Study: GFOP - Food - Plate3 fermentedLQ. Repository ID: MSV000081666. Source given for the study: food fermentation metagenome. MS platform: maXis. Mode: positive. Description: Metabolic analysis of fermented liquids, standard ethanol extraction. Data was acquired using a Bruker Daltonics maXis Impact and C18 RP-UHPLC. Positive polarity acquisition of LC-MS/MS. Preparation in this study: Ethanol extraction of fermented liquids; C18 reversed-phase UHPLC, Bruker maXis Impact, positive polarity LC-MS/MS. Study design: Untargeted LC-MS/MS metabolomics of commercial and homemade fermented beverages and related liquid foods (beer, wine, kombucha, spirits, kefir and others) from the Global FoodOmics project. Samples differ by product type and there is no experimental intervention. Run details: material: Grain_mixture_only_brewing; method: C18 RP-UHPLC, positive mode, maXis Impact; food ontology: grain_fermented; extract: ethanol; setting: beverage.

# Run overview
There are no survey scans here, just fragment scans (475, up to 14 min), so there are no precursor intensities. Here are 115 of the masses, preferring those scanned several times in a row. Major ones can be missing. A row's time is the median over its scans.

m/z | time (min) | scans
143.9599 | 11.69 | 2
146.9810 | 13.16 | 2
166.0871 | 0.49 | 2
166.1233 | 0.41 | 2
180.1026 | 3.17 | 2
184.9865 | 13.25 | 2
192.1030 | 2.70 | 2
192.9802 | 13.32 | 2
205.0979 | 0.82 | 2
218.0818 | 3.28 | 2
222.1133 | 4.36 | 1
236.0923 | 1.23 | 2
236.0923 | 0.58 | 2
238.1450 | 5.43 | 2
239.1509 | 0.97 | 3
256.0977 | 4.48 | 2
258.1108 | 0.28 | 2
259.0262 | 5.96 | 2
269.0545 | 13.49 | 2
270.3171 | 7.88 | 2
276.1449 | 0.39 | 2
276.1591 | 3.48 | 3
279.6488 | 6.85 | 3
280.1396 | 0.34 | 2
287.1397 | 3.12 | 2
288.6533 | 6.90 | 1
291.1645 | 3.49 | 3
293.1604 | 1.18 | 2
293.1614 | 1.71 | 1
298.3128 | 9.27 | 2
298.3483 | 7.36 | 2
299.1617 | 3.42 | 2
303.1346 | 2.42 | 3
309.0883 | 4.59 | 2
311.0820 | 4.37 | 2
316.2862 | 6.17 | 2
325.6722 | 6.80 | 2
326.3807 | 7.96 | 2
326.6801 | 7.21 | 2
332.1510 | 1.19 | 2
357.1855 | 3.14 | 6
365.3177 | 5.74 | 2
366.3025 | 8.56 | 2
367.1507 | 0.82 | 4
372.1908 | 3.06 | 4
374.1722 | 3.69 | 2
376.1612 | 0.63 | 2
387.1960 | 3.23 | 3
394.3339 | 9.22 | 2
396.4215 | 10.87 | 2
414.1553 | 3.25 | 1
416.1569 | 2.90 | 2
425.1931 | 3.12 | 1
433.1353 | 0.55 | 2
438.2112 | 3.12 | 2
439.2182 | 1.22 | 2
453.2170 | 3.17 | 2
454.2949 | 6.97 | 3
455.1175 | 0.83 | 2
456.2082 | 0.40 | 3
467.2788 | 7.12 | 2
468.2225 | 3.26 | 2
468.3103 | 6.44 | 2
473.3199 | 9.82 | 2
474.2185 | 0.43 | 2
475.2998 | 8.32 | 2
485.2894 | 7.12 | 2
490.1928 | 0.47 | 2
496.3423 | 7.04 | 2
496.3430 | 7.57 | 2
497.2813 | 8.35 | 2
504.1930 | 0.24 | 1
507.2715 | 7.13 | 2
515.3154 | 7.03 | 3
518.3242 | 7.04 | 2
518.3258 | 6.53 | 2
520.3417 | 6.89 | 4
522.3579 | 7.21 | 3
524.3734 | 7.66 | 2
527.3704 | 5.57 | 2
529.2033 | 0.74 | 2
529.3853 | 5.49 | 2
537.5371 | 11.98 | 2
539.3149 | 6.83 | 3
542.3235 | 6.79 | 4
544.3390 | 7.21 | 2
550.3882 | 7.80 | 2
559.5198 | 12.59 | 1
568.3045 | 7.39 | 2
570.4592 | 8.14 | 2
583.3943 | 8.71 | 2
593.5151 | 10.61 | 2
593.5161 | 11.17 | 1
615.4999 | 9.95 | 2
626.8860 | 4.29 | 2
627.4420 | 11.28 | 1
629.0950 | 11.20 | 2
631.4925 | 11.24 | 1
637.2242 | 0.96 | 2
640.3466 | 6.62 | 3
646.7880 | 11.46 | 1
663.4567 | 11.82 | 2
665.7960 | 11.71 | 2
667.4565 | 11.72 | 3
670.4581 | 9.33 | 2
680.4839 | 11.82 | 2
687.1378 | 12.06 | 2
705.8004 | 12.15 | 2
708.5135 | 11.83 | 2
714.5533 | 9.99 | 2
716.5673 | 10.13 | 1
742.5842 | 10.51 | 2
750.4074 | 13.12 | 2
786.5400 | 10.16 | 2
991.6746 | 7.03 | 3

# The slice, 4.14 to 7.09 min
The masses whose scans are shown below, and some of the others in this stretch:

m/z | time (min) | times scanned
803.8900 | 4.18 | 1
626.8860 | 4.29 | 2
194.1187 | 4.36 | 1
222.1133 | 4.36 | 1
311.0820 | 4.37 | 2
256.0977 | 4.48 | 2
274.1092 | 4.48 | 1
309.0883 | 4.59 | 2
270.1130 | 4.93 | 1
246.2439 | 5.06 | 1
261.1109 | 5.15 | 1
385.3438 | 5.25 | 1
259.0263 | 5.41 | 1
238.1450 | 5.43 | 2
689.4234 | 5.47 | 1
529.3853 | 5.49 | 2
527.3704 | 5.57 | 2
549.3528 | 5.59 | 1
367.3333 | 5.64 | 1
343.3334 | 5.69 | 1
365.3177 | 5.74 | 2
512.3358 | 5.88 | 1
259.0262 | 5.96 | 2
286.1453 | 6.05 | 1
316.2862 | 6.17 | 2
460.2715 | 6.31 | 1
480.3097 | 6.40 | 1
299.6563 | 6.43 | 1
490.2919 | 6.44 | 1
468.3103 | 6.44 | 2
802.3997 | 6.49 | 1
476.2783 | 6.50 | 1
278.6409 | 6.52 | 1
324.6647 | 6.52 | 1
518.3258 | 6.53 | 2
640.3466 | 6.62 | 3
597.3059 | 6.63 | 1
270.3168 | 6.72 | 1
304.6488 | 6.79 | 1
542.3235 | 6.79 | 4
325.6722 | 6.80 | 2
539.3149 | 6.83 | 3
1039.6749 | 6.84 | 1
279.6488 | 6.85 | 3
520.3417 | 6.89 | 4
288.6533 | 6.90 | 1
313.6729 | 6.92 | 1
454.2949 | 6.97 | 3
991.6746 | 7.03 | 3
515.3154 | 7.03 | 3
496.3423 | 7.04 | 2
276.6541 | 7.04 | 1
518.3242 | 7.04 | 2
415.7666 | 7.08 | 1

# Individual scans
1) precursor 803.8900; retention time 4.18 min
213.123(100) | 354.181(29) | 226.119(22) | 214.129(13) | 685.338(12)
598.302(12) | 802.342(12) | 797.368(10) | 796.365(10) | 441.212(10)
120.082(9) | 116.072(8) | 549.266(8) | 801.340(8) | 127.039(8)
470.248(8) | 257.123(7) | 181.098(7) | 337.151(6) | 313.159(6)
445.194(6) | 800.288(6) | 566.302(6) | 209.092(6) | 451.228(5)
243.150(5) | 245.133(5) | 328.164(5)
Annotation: By mass alone: 120.082 C8H10N+, 116.072 C5H10NO2+.

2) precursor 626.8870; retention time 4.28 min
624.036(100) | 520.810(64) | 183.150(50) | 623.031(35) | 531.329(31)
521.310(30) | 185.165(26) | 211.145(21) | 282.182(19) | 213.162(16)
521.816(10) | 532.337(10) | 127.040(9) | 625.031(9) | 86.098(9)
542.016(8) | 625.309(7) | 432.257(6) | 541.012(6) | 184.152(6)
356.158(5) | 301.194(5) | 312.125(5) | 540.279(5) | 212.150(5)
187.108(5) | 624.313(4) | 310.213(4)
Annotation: By mass alone: 127.040 C6H7O3+, 86.098 C5H12N+.

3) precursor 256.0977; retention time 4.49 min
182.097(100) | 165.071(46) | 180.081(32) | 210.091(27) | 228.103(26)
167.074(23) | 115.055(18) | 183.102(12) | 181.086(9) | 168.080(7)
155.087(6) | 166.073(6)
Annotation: Tentatively O=Cc1ccc2n1C(Cc1ccccc1)C(=O)OC2 (C15H13NO3, [M+H]+).
Annotated peaks:
- 115.055 C9H7+
- 155.087 C12H11+
- 165.071 C13H9+ (C2H5NO3 lost)
- 167.074 C12H9N+•
- 180.081 C13H10N+ (C2H4O3 lost)
- 182.097 C13H12N+ (C2H2O3 lost)
- 228.103 C14H14NO2+ (CO lost)
Ranked candidates for C15H13NO3 [M+H]+:
- O=Cc1ccc2n1C(Cc1ccccc1)C(=O)OC2: 0.63
- O=C(O)Cc1cc2c([nH]1)C(=O)c1ccccc1CC2: 0.04
- not listed: 0.33

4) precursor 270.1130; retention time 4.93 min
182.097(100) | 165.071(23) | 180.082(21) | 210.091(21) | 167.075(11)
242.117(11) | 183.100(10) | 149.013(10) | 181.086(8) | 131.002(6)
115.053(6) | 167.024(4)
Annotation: Neutral losses: C2H4O2 to 210.091. Ranked ion formulas (unconfirmed): C16H16NO3+ 0.90. The first would be C16H15NO3 as [M+H]+. If C16H16NO3+: assigned ions: 182.097 C13H12N+, 180.082 C13H10N+, 165.071 C13H9+.

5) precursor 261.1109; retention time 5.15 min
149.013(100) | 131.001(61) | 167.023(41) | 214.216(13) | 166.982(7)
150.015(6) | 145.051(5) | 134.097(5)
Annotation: Reads as calcium adduct ion (CaC7H22N2O4Na+).

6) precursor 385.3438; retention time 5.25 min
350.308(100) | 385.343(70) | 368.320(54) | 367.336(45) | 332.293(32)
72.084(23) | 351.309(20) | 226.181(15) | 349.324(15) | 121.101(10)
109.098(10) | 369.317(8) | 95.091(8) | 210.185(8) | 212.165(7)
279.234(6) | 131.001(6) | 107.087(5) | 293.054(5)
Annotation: Neutral losses: NH3 to 368.320, H2O + NH3 to 350.308, 2 H2O to 349.324. Ranked ion formulas (unconfirmed): C22H45N2O3+ 0.95. The first would be C22H44N2O3 as [M+H]+. If C22H45N2O3+: fragments: 368.320 C22H42NO3+, 367.336 C22H43N2O2+, 350.308 C22H40NO2+, 349.324 C22H41N2O+, 226.181 C13H24NO2+, 212.165 C12H22NO2+, 107.087 C8H11+.

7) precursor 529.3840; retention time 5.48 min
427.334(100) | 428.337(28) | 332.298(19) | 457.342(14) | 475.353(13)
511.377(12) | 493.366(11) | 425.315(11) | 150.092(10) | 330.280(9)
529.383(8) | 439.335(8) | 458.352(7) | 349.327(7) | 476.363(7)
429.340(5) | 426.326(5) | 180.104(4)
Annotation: Ion formula probably C28H53N2O7+.
Annotated peaks:
- 150.092 C9H12NO+
- 180.104 C10H14NO2+
- 332.298 C22H38NO+
- 425.315 C24H43NO5+•
- 426.326 C24H44NO5+
- 427.334 C27H43N2O2+
- 439.335 C28H43N2O2+
- 458.352 C25H48NO6+ (C3H5NO lost)
- 476.363 C25H50NO7+ (C3H3N lost)
- 493.366 C28H49N2O5+ (2 H2O lost)
- 511.377 C28H51N2O6+ (H2O lost)
- 529.383 precursor

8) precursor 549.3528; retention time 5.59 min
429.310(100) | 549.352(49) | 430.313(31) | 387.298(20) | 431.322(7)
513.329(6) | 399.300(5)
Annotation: C28H50N2NaO7+; most likely C28H50N2O7 as [M+Na]+. No structure assigned. Another ion of the same compound would help confirm this.
Annotated peaks:
- 399.300 C23H40N2NaO2+
- 429.310 C24H42N2NaO3+
- 549.352 precursor

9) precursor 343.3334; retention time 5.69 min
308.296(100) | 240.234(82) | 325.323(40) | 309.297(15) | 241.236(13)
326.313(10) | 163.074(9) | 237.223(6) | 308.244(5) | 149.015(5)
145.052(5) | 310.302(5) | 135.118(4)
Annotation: Neutral losses: H2O to 325.323, H2O + NH3 to 308.296. Ranked ion formulas (unconfirmed): C20H43N2O2+ 0.92. The first would be C20H42N2O2 as [M+H]+. If C20H43N2O2+: assigned product ions: 325.323 C20H41N2O+, 308.296 C20H38NO+, 240.234 C15H30NO+, 135.118 C10H15+.

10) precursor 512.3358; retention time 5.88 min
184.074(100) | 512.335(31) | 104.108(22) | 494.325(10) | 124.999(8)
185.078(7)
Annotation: A weak lead: LPC 16:0;O, C24H50NO8P, [M+H]+.
Annotated peaks:
- 104.108 C5H14NO+
- 184.074 C5H15NO4P+
- 494.325 C24H49NO7P+ (H2O lost)
- 512.335 precursor

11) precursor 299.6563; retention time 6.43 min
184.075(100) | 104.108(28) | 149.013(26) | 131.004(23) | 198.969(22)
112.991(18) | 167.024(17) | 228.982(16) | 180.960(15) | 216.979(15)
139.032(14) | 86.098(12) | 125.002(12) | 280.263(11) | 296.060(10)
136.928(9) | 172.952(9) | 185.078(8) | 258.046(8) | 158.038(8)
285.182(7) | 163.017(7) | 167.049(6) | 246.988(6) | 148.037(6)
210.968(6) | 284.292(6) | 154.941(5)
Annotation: By mass alone: 86.098 C5H12N+.

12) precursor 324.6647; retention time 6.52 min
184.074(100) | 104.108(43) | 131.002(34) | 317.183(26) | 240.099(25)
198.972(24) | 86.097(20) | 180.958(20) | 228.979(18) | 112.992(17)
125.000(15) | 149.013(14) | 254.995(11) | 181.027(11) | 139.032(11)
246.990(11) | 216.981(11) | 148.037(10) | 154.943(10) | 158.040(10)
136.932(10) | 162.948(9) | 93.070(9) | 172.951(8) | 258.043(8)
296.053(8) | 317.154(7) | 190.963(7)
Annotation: By mass alone: 104.108 C5H14NO+, 93.070 C7H9+, 86.097 C5H12N+. Often a marker: 104.108 (choline); isomers are possible.

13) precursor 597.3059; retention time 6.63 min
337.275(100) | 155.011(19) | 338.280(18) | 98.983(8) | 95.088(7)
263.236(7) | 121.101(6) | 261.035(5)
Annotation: A weak lead: LPI 18:2, C27H49O12P, [M+H]+.
Annotated peaks:
- 121.101 C9H13+
- 155.011 C3H8O5P+
- 337.275 C21H37O3+

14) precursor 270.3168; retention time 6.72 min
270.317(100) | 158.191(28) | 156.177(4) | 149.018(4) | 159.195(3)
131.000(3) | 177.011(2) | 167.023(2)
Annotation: By mass alone: 158.191 C10H24N+. Ranked ion formulas (unconfirmed): C18H40N+ 0.46.

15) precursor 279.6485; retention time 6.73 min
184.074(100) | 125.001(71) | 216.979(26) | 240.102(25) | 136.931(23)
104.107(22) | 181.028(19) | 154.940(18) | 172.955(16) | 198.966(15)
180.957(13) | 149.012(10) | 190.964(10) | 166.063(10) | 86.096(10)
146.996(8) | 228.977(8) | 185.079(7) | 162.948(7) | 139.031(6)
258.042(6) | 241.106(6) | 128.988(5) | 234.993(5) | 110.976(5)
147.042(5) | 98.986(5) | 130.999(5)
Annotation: Not annotated.

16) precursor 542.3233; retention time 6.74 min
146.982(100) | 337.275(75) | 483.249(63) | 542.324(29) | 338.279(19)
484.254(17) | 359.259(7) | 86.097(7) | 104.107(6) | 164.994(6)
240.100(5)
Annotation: C26H50NNaO7P+; most likely C26H50NO7P as [M+Na]+. No structure assigned.
Annotated peaks:
- 86.097 C5H12N+
- 104.107 C5H14NO+
- 146.982 C2H5NaO4P+
- 164.994 C2H7NaO5P+
- 483.249 C23H41NaO7P+ (C3H9N lost)
- 542.324 precursor

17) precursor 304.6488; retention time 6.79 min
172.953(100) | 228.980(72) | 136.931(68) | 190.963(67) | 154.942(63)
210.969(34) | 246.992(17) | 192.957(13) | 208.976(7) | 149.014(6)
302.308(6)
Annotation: Reads as inorganic or metal-containing ion.

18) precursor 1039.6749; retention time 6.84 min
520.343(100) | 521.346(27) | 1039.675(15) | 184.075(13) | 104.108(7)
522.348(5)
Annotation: Comes out with scan 16, and the two masses fit one molecule, C26H50NO7P, as [M+Na]+ there and [2M+H]+ here. The ion is then C52H101N2O14P2+.

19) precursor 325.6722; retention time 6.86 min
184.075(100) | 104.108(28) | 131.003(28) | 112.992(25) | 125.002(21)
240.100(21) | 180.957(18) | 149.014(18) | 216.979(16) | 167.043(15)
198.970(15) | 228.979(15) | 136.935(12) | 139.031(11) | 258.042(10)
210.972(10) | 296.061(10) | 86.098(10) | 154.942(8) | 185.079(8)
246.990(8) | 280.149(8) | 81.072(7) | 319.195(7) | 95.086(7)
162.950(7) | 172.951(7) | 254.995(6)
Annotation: By mass alone: 104.108 C5H14NO+, 95.086 C7H11+, 86.098 C5H12N+. Often a marker: 104.108 (choline); isomers are possible.

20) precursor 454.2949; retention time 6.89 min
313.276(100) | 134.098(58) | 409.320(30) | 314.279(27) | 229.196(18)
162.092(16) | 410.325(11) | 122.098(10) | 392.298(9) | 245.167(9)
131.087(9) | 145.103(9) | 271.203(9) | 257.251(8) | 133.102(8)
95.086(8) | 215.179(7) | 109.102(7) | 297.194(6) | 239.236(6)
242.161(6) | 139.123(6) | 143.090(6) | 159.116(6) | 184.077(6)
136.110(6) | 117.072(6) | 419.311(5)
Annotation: Ion formula probably C21H45NO7P+. Likely class: Glycerophospholipids.
Annotated peaks:
- 95.086 C7H11+
- 109.102 C8H13+
- 122.098 C8H12N+
- 133.102 C10H13+
- 134.098 C9H12N+
- 162.092 C10H12NO+
- 184.077 C12H10NO+
- 229.196 C17H25+
- 313.276 C19H37O3+

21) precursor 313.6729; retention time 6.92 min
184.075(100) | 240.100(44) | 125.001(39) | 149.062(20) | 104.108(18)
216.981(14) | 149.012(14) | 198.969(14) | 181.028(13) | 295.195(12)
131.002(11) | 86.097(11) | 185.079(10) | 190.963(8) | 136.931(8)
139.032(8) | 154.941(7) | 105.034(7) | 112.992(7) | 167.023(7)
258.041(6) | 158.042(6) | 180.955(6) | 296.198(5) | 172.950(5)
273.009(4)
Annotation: By mass alone: 104.108 C5H14NO+, 86.097 C5H12N+. Often a marker: 104.108 (choline); isomers are possible.

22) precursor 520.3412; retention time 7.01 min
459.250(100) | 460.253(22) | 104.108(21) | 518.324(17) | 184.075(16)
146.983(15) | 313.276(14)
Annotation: The ion is C26H51NO7P+. A better scan would help confirm this. Much of the strong signal is not assigned to this ion.

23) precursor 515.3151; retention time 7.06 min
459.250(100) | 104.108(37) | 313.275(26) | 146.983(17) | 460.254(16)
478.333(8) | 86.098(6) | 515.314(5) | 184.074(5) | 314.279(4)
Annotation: By mass alone: 104.108 C5H14NO+, 86.098 C5H12N+. Often a marker: 104.108 (choline); isomers are possible.

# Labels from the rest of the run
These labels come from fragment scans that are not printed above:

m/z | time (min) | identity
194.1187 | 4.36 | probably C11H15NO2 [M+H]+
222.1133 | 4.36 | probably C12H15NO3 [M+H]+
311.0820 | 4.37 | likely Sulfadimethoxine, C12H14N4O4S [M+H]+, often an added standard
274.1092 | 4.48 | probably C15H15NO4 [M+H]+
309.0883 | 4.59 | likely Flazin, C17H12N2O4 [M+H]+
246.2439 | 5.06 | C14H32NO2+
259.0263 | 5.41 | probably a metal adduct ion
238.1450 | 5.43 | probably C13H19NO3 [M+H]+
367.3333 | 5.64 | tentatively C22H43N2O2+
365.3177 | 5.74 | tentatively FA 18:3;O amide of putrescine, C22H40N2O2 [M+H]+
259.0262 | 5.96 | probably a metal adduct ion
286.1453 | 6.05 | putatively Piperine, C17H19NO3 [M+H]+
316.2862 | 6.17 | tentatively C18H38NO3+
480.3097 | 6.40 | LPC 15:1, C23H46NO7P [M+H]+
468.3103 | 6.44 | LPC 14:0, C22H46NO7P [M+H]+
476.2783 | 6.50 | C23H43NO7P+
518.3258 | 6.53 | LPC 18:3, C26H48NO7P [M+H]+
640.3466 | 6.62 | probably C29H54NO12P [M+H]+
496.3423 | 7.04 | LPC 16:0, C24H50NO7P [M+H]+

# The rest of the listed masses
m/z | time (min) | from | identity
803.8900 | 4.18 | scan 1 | unlabelled
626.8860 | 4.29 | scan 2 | unlabelled
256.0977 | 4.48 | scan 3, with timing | tentatively O=Cc1ccc2n1C(Cc1ccccc1)C(=O)OC2, C15H13NO3 [M+H]+, though it may just be [M+H-H2O]+ of the molecule that gives 274.1092 (C15H15NO4)
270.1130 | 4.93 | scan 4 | unlabelled
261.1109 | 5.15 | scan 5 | probably a calcium adduct ion
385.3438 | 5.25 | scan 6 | unlabelled
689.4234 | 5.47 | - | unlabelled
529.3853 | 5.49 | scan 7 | tentatively C28H53N2O7+
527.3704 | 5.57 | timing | probably [M+H]+ of the molecule that gives 549.3528 (C28H50N2O7)
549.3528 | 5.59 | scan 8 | probably C28H50N2O7 [M+Na]+
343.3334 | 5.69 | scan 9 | unlabelled
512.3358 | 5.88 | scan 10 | tentatively LPC 16:0;O, C24H50NO8P [M+H]+
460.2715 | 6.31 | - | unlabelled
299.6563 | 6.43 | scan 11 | unlabelled
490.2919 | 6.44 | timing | probably [M+Na]+ of the molecule that gives 468.3103 (LPC 14:0)
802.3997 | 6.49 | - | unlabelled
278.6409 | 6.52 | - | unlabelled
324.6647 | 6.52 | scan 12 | unlabelled
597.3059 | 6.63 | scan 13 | tentatively LPI 18:2, C27H49O12P [M+H]+
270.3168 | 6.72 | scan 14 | unlabelled
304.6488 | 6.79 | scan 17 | probably an inorganic or metal-containing ion
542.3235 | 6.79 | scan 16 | probably C26H50NO7P [M+Na]+
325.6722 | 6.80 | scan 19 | unlabelled
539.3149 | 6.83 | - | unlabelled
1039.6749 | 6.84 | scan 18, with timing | probably [2M+H]+ of the molecule that gives 542.3235 (C26H50NO7P)
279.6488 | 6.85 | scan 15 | unlabelled
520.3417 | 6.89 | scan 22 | probably C26H51NO7P+ (the spectrum may be mixed)
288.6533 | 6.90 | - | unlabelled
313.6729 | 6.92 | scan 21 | unlabelled
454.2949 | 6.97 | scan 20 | tentatively C21H45NO7P+
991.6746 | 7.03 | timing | probably [2M+H]+ of the molecule that gives 496.3423 (LPC 16:0)
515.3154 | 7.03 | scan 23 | unlabelled
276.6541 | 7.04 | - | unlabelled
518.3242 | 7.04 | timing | probably [M+Na]+ of the molecule that gives 496.3423 (LPC 16:0)
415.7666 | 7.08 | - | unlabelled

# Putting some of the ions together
- At 5.59 min, 2 masses probably come from one molecule, C28H50N2O7: 549.3528 [M+Na]+ and 527.3704 [M+H]+.
- At 6.44 min, 2 masses probably come from one molecule, LPC 14:0 (C22H46NO7P): 468.3103 [M+H]+ and 490.2919 [M+Na]+.
- At 6.79 min, 2 masses probably come from one molecule, C26H50NO7P: 542.3235 [M+Na]+ and 1039.6749 [2M+H]+.
- At 7.04 min, 3 masses probably come from one molecule, LPC 16:0 (C24H50NO7P): 496.3423 [M+H]+, 518.3242 [M+Na]+ and 991.6746 [2M+H]+.